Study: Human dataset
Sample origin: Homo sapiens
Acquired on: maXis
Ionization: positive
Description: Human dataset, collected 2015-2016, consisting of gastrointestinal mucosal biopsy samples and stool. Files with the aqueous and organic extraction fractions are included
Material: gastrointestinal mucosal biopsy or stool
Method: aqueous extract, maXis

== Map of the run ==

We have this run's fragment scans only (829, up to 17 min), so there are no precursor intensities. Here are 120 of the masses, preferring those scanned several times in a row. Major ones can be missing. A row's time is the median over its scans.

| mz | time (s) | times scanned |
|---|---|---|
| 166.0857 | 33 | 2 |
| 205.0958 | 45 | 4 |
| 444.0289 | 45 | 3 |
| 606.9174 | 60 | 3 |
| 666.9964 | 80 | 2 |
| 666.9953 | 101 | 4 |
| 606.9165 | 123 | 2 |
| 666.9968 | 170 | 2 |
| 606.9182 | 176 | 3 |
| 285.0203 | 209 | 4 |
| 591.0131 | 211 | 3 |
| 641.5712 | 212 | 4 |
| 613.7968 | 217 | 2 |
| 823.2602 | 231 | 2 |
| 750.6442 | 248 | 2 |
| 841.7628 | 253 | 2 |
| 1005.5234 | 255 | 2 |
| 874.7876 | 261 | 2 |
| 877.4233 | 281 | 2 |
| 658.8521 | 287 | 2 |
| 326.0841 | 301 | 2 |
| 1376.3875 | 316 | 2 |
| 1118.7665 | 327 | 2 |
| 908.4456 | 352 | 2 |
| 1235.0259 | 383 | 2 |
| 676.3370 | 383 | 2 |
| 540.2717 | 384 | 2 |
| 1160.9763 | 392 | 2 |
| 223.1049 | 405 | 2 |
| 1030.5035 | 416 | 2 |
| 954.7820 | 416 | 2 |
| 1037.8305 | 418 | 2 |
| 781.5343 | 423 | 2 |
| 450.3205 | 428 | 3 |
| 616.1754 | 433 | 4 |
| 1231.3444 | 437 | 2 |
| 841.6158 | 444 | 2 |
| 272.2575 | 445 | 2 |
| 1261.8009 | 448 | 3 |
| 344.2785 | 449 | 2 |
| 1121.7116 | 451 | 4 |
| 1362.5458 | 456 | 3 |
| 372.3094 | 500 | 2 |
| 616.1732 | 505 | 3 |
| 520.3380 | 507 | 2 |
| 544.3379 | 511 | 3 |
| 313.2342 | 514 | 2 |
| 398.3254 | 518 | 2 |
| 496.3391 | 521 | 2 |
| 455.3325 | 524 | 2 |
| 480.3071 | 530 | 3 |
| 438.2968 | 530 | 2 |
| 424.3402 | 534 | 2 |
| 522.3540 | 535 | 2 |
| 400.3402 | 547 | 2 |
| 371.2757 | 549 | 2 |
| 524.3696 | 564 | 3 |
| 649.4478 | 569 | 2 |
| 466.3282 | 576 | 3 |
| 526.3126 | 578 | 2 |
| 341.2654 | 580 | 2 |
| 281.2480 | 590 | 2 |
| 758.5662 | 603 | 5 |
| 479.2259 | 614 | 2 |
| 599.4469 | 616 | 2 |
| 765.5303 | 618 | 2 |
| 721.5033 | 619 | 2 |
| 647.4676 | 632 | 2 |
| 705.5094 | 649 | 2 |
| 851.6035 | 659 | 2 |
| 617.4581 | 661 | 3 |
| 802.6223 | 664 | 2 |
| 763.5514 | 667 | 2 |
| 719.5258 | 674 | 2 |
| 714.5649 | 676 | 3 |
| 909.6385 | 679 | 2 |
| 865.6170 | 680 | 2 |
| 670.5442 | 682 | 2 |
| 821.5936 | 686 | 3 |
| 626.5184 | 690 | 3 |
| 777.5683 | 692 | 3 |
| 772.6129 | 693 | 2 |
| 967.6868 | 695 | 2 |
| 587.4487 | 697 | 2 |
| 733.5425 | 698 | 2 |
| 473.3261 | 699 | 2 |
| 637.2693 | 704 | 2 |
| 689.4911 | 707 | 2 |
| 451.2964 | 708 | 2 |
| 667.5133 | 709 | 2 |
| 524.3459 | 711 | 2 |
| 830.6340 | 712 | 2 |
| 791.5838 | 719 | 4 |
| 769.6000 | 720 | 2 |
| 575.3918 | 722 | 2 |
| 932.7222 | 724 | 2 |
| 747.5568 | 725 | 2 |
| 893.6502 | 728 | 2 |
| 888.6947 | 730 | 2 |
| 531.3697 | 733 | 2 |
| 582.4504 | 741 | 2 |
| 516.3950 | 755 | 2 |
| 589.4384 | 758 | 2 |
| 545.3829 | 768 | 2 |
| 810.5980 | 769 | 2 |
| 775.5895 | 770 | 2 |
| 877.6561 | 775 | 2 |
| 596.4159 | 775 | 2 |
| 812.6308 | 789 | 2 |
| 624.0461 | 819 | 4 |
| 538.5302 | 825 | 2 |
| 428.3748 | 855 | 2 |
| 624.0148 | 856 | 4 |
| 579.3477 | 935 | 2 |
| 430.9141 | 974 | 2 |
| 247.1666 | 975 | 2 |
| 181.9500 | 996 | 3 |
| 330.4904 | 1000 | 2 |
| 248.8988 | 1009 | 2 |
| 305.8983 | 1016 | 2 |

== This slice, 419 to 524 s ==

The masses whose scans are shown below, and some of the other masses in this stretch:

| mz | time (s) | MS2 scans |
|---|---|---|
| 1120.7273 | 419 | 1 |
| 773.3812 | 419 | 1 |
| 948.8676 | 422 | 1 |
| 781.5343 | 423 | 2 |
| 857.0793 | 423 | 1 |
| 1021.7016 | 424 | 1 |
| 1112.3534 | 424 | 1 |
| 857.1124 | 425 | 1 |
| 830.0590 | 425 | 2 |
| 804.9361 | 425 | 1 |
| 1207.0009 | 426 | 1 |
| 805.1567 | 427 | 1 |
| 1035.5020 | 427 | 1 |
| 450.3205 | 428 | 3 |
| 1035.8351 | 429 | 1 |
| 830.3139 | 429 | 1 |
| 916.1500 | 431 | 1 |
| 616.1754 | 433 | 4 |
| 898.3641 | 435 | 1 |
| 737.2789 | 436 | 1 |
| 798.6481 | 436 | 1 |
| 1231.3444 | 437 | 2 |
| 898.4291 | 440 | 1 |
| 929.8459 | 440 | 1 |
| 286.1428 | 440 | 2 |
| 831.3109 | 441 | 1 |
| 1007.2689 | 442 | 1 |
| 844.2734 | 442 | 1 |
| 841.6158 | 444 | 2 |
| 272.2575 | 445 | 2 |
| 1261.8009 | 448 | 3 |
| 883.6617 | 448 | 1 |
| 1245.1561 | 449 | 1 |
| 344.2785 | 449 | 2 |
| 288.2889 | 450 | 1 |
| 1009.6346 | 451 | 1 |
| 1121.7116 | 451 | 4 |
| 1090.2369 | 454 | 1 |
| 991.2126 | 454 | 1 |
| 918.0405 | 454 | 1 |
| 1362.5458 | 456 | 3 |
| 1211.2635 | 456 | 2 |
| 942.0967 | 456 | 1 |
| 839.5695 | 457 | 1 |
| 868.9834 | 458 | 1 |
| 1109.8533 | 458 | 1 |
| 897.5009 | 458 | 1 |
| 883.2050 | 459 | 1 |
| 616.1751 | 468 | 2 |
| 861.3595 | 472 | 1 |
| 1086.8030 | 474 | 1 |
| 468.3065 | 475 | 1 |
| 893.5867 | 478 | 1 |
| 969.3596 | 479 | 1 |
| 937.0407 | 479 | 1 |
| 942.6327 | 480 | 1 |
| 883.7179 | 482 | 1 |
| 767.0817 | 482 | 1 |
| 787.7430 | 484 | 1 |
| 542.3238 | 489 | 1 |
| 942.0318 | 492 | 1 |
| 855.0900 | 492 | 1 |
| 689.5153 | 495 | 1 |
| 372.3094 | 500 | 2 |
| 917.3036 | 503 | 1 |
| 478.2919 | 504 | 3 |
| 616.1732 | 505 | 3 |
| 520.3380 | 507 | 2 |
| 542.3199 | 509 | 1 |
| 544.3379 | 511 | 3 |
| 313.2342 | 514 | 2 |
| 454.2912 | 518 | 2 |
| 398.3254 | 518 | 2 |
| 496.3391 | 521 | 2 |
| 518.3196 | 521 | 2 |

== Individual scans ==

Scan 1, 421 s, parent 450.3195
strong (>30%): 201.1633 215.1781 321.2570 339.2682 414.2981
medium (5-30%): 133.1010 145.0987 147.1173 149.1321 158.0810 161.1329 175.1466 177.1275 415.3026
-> Tentatively Glycoursodeoxycholic acid, CC(CCC(=O)NCC(=O)O)C1CCC2C3C(O)CC4CC(O)CCC4(C)C3CCC12C (C26H43NO5, [M+H]+). Class: Steroids and steroid derivatives.
Assigned peaks:
  133.1010: C10H13+
  147.1173: C11H15+
  149.1321: C11H17+
  158.0810: C7H12NO3+
  161.1329: C12H17+
  175.1466: C13H19+
  177.1275: C12H17O+
  201.1633: C15H21+
  215.1781: C16H23+
  321.2570: C24H33+
  339.2682: C24H35O+
  414.2981: C26H40NO3+ (2 H2O lost)
Ranked candidates for C26H43NO5 [M+H]+:
  Glycoursodeoxycholic acid, CC(CCC(=O)NCC(=O)O)C1CCC2C3C(O)CC4CC(O)CCC4(C)C3CCC12C, p=66%
  glycodeoxycholic acid, CC(CCC(=O)NCC(=O)O)C1CCC2C3CCC4CC(O)CCC4(C)C3CC(O)C12C, p=3%
  other, p=31%

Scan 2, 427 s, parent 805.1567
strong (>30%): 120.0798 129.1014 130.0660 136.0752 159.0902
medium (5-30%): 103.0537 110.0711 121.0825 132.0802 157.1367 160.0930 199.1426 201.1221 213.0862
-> Fragments with one fitting formula: 132.0802 C9H10N+, 103.0537 C8H7+.

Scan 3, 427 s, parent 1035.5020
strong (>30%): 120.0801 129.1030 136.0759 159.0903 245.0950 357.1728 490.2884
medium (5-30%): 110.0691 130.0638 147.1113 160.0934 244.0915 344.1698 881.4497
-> Ion formula probably C52H67N12O11+.
Assigned peaks:
  130.0638: C9H8N+
  136.0759: C8H10NO+
  159.0903: C10H11N2+

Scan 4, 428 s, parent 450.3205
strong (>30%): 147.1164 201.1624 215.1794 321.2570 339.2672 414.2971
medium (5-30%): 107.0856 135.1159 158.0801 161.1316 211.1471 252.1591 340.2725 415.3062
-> Tentatively Glycoursodeoxycholic acid, CC(CCC(=O)NCC(=O)O)C1CCC2C3C(O)CC4CC(O)CCC4(C)C3CCC12C (C26H43NO5, [M+H]+). Class: Steroids and steroid derivatives.
Assigned peaks:
  107.0856: C8H11+
  135.1159: C10H15+
  147.1164: C11H15+
  158.0801: C7H12NO3+
  161.1316: C12H17+
  201.1624: C15H21+
  211.1471: C16H19+
  215.1794: C16H23+
  252.1591: C14H22NO3+ (C12H22O2 lost)
  321.2570: C24H33+
  339.2672: C24H35O+
  414.2971: C26H40NO3+ (2 H2O lost)
Ranked candidates for C26H43NO5 [M+H]+:
  Glycoursodeoxycholic acid, CC(CCC(=O)NCC(=O)O)C1CCC2C3C(O)CC4CC(O)CCC4(C)C3CCC12C, p=66%
  glycodeoxycholic acid, CC(CCC(=O)NCC(=O)O)C1CCC2C3CCC4CC(O)CCC4(C)C3CC(O)C12C, p=3%
  other, p=31%

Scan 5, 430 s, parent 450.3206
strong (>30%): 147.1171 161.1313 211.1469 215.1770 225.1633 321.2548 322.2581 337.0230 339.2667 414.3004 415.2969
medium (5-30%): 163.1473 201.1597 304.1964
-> [M+H]+ of C26H43NO5: glycodeoxycholic acid, CC(CCC(=O)NCC(=O)O)C1CCC2C3CCC4CC(O)CCC4(C)C3CC(O)C12C, or an isomer much like it. Class: Steroids and steroid derivatives.
Assigned peaks:
  147.1171: C11H15+
  161.1313: C12H17+
  163.1473: C12H19+
  211.1469: C16H19+
  215.1770: C16H23+
  225.1633: C17H21+
  321.2548: C24H33+
  322.2581: C16H36NO5+ (C10H8 lost)
  339.2667: C24H35O+
  414.3004: C26H40NO3+ (2 H2O lost)
Ranked candidates for C26H43NO5 [M+H]+:
  glycodeoxycholic acid, CC(CCC(=O)NCC(=O)O)C1CCC2C3CCC4CC(O)CCC4(C)C3CC(O)C12C, p=48%
  Glycoursodeoxycholic acid, CC(CCC(=O)NCC(=O)O)C1CCC2C3C(O)CC4CC(O)CCC4(C)C3CCC12C, p=6%
  Glycohyodeoxycholic acid, CC(CCC(=O)NCC(=O)O)C1CCC2C3CC(O)C4CC(O)CCC4(C)C3CCC12C, p=4%
  other, p=42%

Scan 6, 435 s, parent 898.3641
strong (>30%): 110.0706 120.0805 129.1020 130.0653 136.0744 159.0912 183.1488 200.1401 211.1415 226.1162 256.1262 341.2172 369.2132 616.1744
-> Fragments with one fitting formula: 130.0653 C9H8N+. Possible markers: 130.0653 (indole methylene).

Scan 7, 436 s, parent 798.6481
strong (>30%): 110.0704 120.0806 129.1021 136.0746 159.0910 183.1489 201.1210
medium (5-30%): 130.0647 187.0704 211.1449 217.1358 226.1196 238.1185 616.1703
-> Fragments with one fitting formula: 130.0647 C9H8N+. Possible markers: 130.0647 (indole methylene).

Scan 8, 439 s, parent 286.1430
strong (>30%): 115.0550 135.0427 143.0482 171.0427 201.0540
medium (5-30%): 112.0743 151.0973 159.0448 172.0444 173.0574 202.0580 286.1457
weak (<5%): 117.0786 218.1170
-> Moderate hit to Piperine, O=C(C=CC=Cc1ccc2c(c1)OCO2)N1CCCCC1; C17H19NO3 as [M+H]+. The formula is firmer than the structure.
Assigned peaks:
  112.0743: C6H10NO+ (C11H10O2 lost)
  115.0550: C9H7+ (C8H13NO3 lost)
  135.0427: C8H7O2+ (C9H13NO lost)
  143.0482: C10H7O+ (C7H13NO2 lost)
  159.0448: C10H7O2+ (C7H13NO lost)
  171.0427: C11H7O2+ (C6H13NO lost)
  201.0540: C12H9O3+ (C5H11N lost)
  218.1170: C13H16NO2+ (C4H4O lost)
  286.1457: C17H20NO3+ precursor

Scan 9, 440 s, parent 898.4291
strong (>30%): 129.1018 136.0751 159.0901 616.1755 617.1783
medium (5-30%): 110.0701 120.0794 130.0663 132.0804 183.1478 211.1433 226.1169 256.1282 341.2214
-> Fragments with one fitting formula: 132.0804 C9H10N+.

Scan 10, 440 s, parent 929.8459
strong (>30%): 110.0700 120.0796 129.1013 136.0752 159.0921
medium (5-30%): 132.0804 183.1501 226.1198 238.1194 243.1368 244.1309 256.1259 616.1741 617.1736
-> Fragments with one fitting formula: 132.0804 C9H10N+.

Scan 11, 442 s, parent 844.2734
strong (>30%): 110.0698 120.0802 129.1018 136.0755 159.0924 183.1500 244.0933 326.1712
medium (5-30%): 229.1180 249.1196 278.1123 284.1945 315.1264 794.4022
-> No confident match or formula.

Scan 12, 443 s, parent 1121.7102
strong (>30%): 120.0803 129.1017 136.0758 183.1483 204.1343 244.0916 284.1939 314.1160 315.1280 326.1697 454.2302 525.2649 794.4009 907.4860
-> Unassigned.

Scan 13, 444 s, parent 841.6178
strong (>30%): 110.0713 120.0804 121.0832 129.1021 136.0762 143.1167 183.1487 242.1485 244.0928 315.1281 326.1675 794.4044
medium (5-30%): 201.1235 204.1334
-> Fragments with one fitting formula: 136.0762 C8H10NO+. Possible markers: 136.0762 (tyrosine immonium).

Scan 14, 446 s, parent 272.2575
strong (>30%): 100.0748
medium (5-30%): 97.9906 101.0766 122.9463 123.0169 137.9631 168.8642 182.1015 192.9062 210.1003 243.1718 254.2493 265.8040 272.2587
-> Ion C16H34NO2+, likely [M+H]+ of C16H33NO2; structure open.
Assigned peaks:
  100.0748: C5H10NO+ (C11H24O lost)
  254.2493: C16H32NO+ (H2O lost)
  272.2587: C16H34NO2+ precursor

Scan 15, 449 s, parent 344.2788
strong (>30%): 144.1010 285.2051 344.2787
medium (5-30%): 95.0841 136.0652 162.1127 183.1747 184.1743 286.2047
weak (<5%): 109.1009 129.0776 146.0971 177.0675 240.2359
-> The ion is C19H38NO4+. Class: Fatty Acyls.
Assigned peaks:
  95.0841: C7H11+
  109.1009: C8H13+
  144.1010: C7H14NO2+
  146.0971: C10H12N+
  162.1127: C7H16NO3+ (C12H22O lost)
  183.1747: C12H23O+ (C7H15NO3 lost)
  285.2051: C16H29O4+ (C3H9N lost)
  344.2787: C19H38NO4+ precursor

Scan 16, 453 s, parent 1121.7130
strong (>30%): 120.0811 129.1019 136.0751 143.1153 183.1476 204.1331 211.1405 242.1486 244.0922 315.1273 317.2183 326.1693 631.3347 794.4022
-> Not annotated.

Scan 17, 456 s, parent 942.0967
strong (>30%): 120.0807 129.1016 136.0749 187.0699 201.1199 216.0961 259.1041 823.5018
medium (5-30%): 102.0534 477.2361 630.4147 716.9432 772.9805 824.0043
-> Fragments with one fitting formula: 102.0534 C4H8NO2+.

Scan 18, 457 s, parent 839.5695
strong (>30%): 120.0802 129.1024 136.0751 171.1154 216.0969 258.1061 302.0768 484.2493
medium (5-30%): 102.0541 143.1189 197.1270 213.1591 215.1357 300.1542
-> Fragments with one fitting formula: 143.1189 C7H15N2O+, 102.0541 C4H8NO2+.

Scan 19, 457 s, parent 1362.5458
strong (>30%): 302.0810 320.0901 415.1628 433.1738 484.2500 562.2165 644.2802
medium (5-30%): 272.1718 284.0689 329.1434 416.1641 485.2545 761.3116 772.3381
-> No annotation.

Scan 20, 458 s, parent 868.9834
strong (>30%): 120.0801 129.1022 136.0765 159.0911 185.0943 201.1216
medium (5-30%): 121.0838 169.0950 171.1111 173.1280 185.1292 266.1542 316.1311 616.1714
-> Fragments with one fitting formula: 136.0765 C8H10NO+. Possible markers: 136.0765 (tyrosine immonium).

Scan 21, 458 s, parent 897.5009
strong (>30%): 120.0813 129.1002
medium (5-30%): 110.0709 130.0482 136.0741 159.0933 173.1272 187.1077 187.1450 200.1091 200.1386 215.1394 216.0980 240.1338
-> No annotation.

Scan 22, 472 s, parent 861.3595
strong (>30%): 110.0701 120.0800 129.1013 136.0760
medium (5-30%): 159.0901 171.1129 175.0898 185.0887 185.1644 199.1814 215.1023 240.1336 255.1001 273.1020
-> Ion formula probably C42H53N8O10S+.
Assigned peaks:
  110.0701: C5H8N3+
  136.0760: C8H10NO+
  159.0901: C10H11N2+
  171.1129: C8H15N2O2+
  175.0898: C7H15N2OS+
  185.1644: C10H21N2O+
  199.1814: C11H23N2O+
  240.1336: C11H18N3O3+

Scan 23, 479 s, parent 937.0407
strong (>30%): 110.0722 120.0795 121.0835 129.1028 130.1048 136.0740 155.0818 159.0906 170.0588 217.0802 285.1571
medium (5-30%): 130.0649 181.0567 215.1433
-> Fragments with one fitting formula: 130.0649 C9H8N+. Possible markers: 130.0649 (indole methylene).

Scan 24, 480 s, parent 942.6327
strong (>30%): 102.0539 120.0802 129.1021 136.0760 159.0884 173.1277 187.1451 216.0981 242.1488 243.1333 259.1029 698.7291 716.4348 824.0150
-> Fragments with one fitting formula: 102.0539 C4H8NO2+.

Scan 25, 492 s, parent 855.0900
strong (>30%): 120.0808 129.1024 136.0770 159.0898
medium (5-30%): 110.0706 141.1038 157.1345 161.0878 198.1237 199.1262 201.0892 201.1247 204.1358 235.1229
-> No confident match or formula.

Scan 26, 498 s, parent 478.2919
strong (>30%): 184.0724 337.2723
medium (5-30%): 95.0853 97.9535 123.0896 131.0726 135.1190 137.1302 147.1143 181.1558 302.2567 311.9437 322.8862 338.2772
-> The ion is C23H45NO7P+.
Assigned peaks:
  95.0853: C7H11+
  184.0724: C5H15NO4P+
  337.2723: C21H37O3+ (C2H8NO4P lost)

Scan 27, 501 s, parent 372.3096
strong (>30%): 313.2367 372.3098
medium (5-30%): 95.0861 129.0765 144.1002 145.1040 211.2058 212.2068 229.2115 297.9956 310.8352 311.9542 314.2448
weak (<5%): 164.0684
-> The ion is C21H42NO4+.

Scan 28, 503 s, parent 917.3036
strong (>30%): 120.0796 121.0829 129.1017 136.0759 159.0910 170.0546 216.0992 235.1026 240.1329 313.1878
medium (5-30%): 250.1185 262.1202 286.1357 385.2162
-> Fragments with one fitting formula: 170.0546 C6H8N3O3+.

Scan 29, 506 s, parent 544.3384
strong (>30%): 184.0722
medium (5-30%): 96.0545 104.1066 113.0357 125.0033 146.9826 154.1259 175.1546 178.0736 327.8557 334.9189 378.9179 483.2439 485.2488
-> Ion formula probably C28H51NO7P+. Class: Glycerophospholipids.
Assigned peaks:
  104.1066: C5H14NO+
  113.0357: C2H10O3P+
  146.9826: C4H4O4P+
  184.0722: C5H15NO4P+

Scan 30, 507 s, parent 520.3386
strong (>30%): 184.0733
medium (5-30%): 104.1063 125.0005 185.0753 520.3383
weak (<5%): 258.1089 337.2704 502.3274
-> [M+H]+ of LPC 18:2, C26H50NO7P (rule-based lipid annotation). The chain is known only by its carbons and double bonds.
Assigned peaks:
  104.1063: C5H14NO+
  125.0005: C2H6O4P+
  184.0733: C5H15NO4P+
  520.3383: C26H51NO7P+ precursor

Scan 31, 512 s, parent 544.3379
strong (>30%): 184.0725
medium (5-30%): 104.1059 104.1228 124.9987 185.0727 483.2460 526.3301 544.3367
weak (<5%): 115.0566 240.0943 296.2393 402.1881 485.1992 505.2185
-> LPC 20:4, C28H50NO7P, [M+H]+; lysophosphatidylcholine by its class-specific fragments.
Assigned peaks:
  104.1059: C5H14NO+
  124.9987: C2H6O4P+
  184.0725: C5H15NO4P+
  526.3301: C28H49NO6P+ (H2O lost)
  544.3367: C28H51NO7P+ precursor

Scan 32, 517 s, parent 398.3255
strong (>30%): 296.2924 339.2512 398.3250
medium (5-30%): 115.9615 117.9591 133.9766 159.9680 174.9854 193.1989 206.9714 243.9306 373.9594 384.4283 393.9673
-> Ion formula probably C23H44NO4+. Much of the strong signal is not assigned to this ion.

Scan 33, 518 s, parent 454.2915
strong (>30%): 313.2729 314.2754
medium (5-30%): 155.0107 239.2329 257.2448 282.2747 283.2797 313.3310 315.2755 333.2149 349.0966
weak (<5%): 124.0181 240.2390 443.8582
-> [M+H]+ of LPE 16:0, C21H44NO7P (rule-based lipid annotation).
Assigned peaks:
  155.0107: C3H8O5P+
  257.2448: C16H33O2+ (C5H12NO5P lost)
  313.2729: C19H37O3+ (C2H8NO4P lost)

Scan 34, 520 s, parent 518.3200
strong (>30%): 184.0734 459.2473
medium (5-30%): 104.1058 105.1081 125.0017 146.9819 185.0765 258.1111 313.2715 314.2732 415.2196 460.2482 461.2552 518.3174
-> Lipid LPC 16:0 (C24H50NO7P, [M+Na]+); chains and positions are not fixed.
Assigned peaks:
  104.1058: C5H14NO+
  146.9819: C2H5NaO4P+
  313.2715: C19H37O3+
  415.2196: C19H37NaO6P+ (C5H13NO lost)
  459.2473: C21H41NaO7P+ (C3H9N lost)
  518.3174: C24H50NNaO7P+ precursor

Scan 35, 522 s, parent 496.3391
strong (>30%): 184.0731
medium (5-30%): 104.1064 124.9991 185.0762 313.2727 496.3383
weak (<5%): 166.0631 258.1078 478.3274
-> Elutes with scan 34, and the two masses fit one molecule, C24H50NO7P, as [M+Na]+ there and [M+H]+ here. lysophosphatidylcholine; LPC 16:0; C24H50NO7P; [M+H]+. Branching and the place of the chain on the backbone are not determined.
Assigned peaks:
  104.1064: C5H14NO+
  124.9991: C2H6O4P+
  184.0731: C5H15NO4P+
  313.2727: C19H37O3+ (C5H14NO4P lost)
  496.3383: C24H51NO7P+ precursor

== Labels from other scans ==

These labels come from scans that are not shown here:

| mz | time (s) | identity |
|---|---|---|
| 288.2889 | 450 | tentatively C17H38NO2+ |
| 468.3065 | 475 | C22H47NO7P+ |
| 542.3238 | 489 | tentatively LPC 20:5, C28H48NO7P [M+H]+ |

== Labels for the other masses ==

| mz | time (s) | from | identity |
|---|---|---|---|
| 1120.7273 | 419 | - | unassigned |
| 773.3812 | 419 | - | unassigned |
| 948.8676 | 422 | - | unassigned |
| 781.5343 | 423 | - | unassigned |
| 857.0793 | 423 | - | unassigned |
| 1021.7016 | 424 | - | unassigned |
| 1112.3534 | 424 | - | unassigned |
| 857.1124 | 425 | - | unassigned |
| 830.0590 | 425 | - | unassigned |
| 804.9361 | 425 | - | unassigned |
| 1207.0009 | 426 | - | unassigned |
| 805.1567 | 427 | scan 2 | unassigned |
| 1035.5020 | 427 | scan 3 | tentatively C52H67N12O11+ |
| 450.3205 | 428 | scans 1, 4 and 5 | glycodeoxycholic acid or an isomer, C26H43NO5 [M+H]+ |
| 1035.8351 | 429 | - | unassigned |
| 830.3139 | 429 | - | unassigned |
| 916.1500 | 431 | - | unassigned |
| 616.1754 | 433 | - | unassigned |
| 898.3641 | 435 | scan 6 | unassigned |
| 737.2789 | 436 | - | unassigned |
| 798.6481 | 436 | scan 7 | unassigned |
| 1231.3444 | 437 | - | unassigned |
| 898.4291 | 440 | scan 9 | unassigned |
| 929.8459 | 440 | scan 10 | unassigned |
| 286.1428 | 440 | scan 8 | tentatively Piperine or an isomer, C17H19NO3 [M+H]+ |
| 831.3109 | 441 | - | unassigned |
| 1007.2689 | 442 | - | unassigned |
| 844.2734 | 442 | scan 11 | unassigned |
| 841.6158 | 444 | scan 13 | unassigned |
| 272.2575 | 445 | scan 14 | probably C16H33NO2 [M+H]+ |
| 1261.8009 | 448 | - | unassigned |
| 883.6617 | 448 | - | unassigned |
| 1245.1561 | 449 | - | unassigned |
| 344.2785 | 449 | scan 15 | C19H38NO4+ |
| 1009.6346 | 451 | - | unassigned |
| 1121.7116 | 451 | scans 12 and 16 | unassigned |
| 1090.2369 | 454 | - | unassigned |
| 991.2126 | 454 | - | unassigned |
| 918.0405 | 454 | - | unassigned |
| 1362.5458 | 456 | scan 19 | unassigned |
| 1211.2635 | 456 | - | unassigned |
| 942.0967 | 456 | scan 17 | unassigned |
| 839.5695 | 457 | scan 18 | unassigned |
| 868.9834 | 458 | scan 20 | unassigned |
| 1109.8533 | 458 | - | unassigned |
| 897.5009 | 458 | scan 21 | unassigned |
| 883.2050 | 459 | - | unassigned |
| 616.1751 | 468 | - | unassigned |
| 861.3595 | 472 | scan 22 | tentatively C42H53N8O10S+ |
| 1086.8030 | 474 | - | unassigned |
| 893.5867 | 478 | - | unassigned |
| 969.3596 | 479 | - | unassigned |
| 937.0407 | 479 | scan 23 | unassigned |
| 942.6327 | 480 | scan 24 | unassigned |
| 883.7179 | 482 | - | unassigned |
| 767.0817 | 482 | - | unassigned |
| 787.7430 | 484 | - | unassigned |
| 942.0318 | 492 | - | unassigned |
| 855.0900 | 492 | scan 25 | unassigned |
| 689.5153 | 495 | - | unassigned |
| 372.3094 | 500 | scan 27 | probably C21H42NO4+ |
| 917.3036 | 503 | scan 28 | unassigned |
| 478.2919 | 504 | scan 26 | C23H45NO7P+ |
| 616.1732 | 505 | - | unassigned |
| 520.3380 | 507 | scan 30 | LPC 18:2, C26H50NO7P [M+H]+ |
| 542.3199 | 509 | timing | probably [M+Na]+ of the molecule that gives 520.3380 (LPC 18:2) |
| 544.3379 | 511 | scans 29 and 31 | LPC 20:4, C28H50NO7P [M+H]+ |
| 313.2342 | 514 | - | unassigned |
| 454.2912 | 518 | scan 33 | LPE 16:0, C21H44NO7P [M+H]+ |
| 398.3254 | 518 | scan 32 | tentatively C23H44NO4+ (the spectrum may be mixed) |
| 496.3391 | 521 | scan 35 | LPC 16:0, C24H50NO7P [M+H]+ |
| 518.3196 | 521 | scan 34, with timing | probably [M+Na]+ of the molecule that gives 496.3391 (LPC 16:0) |

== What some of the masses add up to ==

- At 507 s, 2 masses probably come from one molecule, LPC 18:2 (C26H50NO7P): 520.3380 [M+H]+ and 542.3199 [M+Na]+.
- At 521 s, 2 masses probably come from one molecule, LPC 16:0 (C24H50NO7P): 496.3391 [M+H]+ and 518.3196 [M+Na]+.